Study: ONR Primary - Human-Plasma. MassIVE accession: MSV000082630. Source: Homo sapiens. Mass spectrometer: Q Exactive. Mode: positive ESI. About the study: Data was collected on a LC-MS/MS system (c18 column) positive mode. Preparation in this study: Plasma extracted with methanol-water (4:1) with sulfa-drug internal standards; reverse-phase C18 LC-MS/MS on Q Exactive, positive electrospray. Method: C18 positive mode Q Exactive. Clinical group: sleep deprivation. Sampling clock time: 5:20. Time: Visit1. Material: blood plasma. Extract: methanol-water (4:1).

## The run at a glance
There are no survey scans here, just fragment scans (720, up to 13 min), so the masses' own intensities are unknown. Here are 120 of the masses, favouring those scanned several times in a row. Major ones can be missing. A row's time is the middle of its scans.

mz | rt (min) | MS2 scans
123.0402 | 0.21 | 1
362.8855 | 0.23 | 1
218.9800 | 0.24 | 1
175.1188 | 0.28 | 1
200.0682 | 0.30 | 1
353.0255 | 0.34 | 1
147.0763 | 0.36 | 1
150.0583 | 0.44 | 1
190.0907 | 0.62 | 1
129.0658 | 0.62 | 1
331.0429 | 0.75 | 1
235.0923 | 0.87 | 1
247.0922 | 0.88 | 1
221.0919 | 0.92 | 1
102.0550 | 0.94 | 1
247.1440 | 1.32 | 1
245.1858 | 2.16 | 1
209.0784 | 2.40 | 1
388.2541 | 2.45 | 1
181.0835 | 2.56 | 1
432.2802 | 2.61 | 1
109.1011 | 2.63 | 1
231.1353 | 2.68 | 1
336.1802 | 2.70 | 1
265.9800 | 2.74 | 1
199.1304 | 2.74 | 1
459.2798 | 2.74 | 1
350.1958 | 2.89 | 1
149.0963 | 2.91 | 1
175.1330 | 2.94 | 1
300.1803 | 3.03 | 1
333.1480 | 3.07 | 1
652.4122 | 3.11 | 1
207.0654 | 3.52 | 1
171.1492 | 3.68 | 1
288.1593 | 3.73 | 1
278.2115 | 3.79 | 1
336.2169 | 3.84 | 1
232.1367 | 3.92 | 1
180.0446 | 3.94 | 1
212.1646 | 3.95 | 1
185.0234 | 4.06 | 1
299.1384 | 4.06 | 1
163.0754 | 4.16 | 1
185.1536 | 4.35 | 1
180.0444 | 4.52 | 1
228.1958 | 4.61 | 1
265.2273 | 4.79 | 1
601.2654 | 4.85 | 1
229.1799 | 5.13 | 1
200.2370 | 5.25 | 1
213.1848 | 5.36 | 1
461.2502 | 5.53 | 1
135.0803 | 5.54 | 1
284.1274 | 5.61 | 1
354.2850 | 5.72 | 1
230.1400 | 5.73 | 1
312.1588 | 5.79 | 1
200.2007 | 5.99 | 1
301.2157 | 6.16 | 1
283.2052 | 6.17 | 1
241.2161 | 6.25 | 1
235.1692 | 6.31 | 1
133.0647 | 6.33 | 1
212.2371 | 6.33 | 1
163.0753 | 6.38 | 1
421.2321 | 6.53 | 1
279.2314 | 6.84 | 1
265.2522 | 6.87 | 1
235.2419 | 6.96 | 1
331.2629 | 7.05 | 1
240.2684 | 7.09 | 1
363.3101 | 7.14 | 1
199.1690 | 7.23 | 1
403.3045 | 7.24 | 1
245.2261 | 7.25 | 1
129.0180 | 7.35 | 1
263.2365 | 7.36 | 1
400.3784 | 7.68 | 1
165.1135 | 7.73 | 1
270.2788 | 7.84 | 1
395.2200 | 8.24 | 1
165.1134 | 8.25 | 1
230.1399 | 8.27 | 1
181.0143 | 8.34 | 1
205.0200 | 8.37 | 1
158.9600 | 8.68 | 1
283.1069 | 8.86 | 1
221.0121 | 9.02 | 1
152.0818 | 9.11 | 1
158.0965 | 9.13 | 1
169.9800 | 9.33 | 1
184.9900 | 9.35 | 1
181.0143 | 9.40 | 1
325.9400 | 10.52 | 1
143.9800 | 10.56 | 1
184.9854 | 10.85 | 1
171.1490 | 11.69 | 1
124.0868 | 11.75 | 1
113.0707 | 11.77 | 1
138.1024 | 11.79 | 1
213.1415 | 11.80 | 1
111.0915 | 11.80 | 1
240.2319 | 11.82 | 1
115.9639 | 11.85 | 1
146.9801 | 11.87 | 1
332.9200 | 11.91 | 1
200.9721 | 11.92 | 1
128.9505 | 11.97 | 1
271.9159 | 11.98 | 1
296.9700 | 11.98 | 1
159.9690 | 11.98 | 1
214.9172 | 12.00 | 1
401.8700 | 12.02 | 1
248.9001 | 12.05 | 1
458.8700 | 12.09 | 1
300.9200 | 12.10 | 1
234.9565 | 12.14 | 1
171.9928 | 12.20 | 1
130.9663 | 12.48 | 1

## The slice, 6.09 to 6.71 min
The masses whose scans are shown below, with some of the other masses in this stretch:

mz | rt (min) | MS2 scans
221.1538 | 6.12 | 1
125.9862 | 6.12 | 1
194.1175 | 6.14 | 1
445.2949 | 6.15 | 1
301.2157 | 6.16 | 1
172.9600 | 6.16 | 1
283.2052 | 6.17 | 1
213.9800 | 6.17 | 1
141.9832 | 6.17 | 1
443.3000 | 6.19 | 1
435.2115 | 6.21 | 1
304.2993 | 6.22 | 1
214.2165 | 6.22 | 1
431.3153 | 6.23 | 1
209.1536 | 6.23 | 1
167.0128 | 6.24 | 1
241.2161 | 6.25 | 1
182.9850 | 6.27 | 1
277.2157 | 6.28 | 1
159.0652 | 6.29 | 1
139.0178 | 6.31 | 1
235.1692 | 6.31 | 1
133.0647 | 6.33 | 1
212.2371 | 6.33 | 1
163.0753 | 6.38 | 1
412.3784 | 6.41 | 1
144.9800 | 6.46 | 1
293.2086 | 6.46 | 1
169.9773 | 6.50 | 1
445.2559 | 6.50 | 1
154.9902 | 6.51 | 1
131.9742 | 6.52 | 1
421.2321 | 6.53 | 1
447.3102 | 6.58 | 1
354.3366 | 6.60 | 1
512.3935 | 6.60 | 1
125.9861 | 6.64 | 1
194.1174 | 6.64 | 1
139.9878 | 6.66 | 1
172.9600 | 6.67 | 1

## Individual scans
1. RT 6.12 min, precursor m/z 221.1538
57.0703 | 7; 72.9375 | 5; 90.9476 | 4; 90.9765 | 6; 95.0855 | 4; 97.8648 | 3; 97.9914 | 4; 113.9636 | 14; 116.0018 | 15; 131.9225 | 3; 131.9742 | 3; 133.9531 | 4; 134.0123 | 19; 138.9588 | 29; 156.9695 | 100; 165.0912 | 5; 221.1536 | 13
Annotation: Best ion formula, uncertain: C14H21O2+. This scan alone may not settle the call. Much of the strong signal is not assigned to this ion.

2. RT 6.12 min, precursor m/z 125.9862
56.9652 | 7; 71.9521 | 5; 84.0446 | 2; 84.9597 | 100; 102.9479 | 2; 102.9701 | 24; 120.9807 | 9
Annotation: Probably not a sample metabolite as such: calcium adduct ion, CaC3H4NO2+.

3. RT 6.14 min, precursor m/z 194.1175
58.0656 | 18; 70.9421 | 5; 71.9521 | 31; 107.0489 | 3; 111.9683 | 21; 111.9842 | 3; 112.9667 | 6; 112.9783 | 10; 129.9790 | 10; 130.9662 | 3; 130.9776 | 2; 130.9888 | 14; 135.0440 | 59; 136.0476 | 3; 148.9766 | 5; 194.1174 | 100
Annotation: Ion C11H16NO2+, likely [M]+ of C11H16NO2; structure open.

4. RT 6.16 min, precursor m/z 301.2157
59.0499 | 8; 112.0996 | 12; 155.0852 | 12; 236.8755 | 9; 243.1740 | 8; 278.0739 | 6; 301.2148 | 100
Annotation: Best ion formula, uncertain: C20H29O2+.
Structure candidates for C20H28O2 [M+H]+, most likely first:
- CC12CCC(=O)C=C1CCC1C2=CCC2(C)C1CCC2(C)O 0.13
- CC(C)(O)c1ccc2c(c1)C(=O)CC1C(C)(C)CCCC21C 0.07
- not listed 0.80
Peak formulas, by exact mass:
- 301.2148: precursor
- 243.1740: C17H23O+ (C3H6O lost)
- 155.0852: C12H11+ (C8H18O2 lost)
- 59.0499: C3H7O+

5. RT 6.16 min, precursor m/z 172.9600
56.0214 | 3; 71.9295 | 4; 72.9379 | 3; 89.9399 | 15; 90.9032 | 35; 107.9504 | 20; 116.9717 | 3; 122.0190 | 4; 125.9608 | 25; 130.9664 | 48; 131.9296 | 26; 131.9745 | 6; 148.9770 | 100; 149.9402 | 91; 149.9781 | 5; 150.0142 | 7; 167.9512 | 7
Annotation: Reads as inorganic or metal-containing ion.

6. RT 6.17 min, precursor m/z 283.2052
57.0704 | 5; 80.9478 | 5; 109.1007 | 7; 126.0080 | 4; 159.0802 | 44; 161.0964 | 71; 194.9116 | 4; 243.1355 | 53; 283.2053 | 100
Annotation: Best ion formula, uncertain: C20H27O+.
Peak formulas, by exact mass:
- 283.2053: precursor
- 161.0964: C11H13O+ (C9H14 lost)
- 159.0802: C11H11O+ (C9H16 lost)
- 109.1007: C8H13+ (C12H14O lost)
- 57.0704: C4H9+

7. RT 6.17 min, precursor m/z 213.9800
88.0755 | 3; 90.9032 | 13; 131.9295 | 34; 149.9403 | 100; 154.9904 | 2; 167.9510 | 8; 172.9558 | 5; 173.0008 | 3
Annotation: Reads as inorganic or metal-containing ion.

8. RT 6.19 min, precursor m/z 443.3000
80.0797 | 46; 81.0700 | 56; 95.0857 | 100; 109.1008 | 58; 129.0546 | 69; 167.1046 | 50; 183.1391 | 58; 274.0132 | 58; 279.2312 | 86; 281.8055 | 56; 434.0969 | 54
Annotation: Best ion formula, uncertain: C24H43O7+.
Structure candidates for C24H42O7 [M+H]+, most likely first:
- CCCCCCCCCCCC(=O)OCC1OC2OC(C)(C)OC2C2OC(C)(C)OC12 0.11
- not listed 0.89
Peak formulas, by exact mass:
- 279.2312: C18H31O2+ (C6H12O5 lost)
- 129.0546: C6H9O3+
- 109.1008: C8H13+
- 95.0857: C7H11+
- 81.0700: C6H9+

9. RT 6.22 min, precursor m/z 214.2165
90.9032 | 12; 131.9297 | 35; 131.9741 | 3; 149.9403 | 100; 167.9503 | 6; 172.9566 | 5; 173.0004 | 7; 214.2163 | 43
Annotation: Reads as inorganic or metal-containing ion.

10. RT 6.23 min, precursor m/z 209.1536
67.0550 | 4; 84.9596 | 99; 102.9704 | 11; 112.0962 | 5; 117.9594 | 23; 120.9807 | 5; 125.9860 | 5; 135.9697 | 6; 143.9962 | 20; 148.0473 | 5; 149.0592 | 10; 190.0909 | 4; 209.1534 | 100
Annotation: Ion formula C13H21O2+; adduct and structure open. This scan alone may not settle the call. Much of the strong signal is not assigned to this ion.

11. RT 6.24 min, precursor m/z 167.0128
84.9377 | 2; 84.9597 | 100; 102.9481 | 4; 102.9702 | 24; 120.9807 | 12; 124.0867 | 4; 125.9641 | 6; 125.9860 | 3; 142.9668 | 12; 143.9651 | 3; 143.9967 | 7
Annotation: Reads as inorganic or metal-containing ion.

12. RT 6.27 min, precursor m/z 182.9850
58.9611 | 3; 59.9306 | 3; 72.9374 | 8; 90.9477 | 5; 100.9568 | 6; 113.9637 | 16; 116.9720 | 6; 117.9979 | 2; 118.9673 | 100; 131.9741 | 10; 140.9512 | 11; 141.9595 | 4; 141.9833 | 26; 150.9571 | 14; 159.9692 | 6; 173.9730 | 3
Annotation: Reads as inorganic or metal-containing ion.

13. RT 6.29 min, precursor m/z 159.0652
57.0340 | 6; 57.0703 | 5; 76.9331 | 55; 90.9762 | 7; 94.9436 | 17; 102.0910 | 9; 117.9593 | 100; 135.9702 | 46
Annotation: Reads as inorganic or metal-containing ion.

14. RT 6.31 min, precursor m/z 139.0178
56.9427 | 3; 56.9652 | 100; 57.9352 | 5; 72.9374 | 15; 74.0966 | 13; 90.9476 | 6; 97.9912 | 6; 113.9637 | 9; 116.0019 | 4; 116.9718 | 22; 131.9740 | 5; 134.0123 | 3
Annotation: Reads as inorganic or metal-containing ion.

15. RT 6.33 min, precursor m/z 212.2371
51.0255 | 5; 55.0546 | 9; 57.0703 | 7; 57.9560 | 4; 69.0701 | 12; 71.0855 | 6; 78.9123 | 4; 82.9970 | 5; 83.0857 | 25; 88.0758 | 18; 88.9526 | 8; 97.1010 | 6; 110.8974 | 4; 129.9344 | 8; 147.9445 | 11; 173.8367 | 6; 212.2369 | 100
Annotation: Ion formula C14H30N+; adduct and structure open.

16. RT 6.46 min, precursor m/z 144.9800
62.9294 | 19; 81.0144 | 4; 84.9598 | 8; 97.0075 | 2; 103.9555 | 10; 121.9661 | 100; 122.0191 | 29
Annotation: Reads as inorganic or metal-containing ion.

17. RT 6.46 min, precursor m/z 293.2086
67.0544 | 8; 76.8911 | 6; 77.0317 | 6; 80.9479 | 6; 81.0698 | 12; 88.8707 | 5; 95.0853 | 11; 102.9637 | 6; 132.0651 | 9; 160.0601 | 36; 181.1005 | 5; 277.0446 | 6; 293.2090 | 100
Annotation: Best ion formula, uncertain: C16H30NaO3+. This ion alone may not settle the call.

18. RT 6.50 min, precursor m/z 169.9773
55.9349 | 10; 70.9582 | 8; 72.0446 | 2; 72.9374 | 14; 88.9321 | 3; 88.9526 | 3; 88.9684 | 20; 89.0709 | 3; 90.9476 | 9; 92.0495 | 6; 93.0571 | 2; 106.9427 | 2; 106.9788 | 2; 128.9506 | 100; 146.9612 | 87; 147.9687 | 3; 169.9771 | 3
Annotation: Reads as inorganic or metal-containing ion.

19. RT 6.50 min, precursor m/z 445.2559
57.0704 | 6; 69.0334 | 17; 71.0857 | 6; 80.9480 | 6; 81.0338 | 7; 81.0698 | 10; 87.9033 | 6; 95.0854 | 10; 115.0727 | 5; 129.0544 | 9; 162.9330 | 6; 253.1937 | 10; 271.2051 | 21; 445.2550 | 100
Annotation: Best ion formula, uncertain: C24H38NaO6+. This scan alone may not settle the call.
Peak formulas, by exact mass:
- 445.2550: precursor
- 271.2051: C19H27O+ (C5H11NaO5 lost)
- 129.0544: C6H9O3+
- 95.0854: C7H11+
- 81.0698: C6H9+
- 81.0338: C5H5O+
- 71.0857: C5H11+
- 69.0334: C4H5O+
- 57.0704: C4H9+

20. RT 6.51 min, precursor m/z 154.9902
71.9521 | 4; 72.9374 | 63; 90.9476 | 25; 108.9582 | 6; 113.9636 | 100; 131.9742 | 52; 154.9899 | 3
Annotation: Reads as inorganic or metal-containing ion.

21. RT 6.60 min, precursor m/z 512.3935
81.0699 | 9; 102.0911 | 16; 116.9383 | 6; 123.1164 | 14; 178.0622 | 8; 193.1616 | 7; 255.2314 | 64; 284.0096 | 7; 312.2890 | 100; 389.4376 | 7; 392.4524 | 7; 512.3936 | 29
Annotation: Ion C29H54NO6+, likely [M+H]+ of C29H53NO6; structure open.
Structure candidates for C29H53NO6 [M+H]+, most likely first:
- CCCCCCCCCCCCCC(=O)OCCN1C(C)(C)CC(OC(=O)CCC(=O)O)CC1(C)C (in silico) 0.17
- not listed 0.83
Peak formulas, by exact mass:
- 512.3936: precursor
- 312.2890: C19H38NO2+
- 255.2314: C16H31O2+
- 123.1164: C9H15+
- 102.0911: C5H12NO+
- 81.0699: C6H9+

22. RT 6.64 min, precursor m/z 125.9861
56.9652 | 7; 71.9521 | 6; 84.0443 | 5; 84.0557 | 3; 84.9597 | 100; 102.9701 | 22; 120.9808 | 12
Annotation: Probably not a sample metabolite as such: calcium adduct ion, CaC3H4NO2+.

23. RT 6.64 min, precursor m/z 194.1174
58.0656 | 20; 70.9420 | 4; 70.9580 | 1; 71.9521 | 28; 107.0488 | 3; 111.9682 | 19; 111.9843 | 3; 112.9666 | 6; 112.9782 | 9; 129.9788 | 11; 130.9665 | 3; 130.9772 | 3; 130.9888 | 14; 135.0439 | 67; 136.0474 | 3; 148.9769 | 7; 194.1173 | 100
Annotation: Ion C11H16NO2+, likely [M]+ of C11H16NO2; structure open.
Structure candidates for C11H16NO2 [M]+, most likely first:
- (4-carboxyphenyl)methyl-trimethylazanium, C[N+](C)(C)Cc1ccc(C(=O)O)cc1 0.48
- (3-carboxyphenyl)methyl-trimethylazanium, C[N+](C)(C)Cc1cccc(C(=O)O)c1 0.03
- not listed 0.49
Peak formulas, by exact mass:
- 194.1173: precursor
- 135.0439: C8H7O2+ (C3H9N lost)
- 107.0488: C7H7O+ (C4H9NO lost)
- 58.0656: C3H8N+ (C8H8O2 lost)

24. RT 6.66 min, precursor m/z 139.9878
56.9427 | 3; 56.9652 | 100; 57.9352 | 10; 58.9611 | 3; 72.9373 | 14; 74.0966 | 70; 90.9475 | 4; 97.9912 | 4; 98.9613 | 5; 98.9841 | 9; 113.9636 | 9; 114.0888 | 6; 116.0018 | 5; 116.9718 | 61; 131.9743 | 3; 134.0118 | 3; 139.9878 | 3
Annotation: Reads as inorganic or metal-containing ion.

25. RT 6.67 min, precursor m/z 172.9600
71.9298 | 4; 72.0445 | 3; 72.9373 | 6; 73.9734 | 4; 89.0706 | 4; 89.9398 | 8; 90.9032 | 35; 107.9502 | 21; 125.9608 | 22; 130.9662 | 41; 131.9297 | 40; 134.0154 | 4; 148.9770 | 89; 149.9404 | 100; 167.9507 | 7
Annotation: Reads as inorganic or metal-containing ion.

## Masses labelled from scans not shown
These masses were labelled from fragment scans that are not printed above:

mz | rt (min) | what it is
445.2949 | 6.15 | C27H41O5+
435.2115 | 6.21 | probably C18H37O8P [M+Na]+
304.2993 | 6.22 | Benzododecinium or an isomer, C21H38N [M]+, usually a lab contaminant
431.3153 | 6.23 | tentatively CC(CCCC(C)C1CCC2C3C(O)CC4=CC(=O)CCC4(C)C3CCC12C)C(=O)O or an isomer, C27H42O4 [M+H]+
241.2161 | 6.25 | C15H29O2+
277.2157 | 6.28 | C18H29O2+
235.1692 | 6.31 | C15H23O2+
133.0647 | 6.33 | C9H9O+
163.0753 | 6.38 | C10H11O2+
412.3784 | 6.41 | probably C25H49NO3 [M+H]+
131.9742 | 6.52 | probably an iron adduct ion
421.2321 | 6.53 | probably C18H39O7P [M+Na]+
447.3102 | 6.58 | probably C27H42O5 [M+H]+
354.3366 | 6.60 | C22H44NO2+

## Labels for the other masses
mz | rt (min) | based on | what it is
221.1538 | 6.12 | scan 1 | tentatively C14H21O2+ (the spectrum may be mixed)
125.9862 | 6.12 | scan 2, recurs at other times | probably a calcium adduct ion (perhaps background, or a peak's tail)
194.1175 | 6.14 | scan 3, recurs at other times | probably C11H16NO2 [M]+ (perhaps background, or a peak's tail)
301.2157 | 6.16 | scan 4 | tentatively C20H29O2+
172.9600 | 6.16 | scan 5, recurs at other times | probably an inorganic or metal-containing ion (perhaps background, or a peak's tail)
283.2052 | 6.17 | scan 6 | tentatively C20H27O+
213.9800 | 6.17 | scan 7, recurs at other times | probably an inorganic or metal-containing ion (perhaps background, or a peak's tail)
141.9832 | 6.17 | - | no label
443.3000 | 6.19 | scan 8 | tentatively C24H43O7+
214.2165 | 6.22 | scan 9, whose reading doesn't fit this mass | no label
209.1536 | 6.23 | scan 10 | probably C13H21O2+ (the spectrum may be mixed)
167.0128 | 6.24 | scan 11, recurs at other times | probably an inorganic or metal-containing ion (perhaps background, or a peak's tail)
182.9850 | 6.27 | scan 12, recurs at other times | probably an inorganic or metal-containing ion (perhaps background, or a peak's tail)
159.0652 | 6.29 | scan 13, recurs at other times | probably an inorganic or metal-containing ion (perhaps background, or a peak's tail)
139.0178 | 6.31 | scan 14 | probably an inorganic or metal-containing ion
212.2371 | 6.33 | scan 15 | probably C14H30N+
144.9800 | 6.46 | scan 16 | probably an inorganic or metal-containing ion
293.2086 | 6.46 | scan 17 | tentatively C16H30NaO3+
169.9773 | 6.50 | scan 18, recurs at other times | probably an inorganic or metal-containing ion (perhaps background, or a peak's tail)
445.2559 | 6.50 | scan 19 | tentatively C24H38NaO6+
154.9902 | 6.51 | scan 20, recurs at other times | probably an inorganic or metal-containing ion (perhaps background, or a peak's tail)
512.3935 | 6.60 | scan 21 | probably C29H53NO6 [M+H]+
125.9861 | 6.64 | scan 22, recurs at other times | probably a calcium adduct ion (perhaps background, or a peak's tail)
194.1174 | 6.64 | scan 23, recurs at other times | probably C11H16NO2 [M]+ (perhaps background, or a peak's tail)
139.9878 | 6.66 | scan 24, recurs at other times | probably an inorganic or metal-containing ion (perhaps background, or a peak's tail)
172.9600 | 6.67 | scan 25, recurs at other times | probably an inorganic or metal-containing ion (perhaps background, or a peak's tail)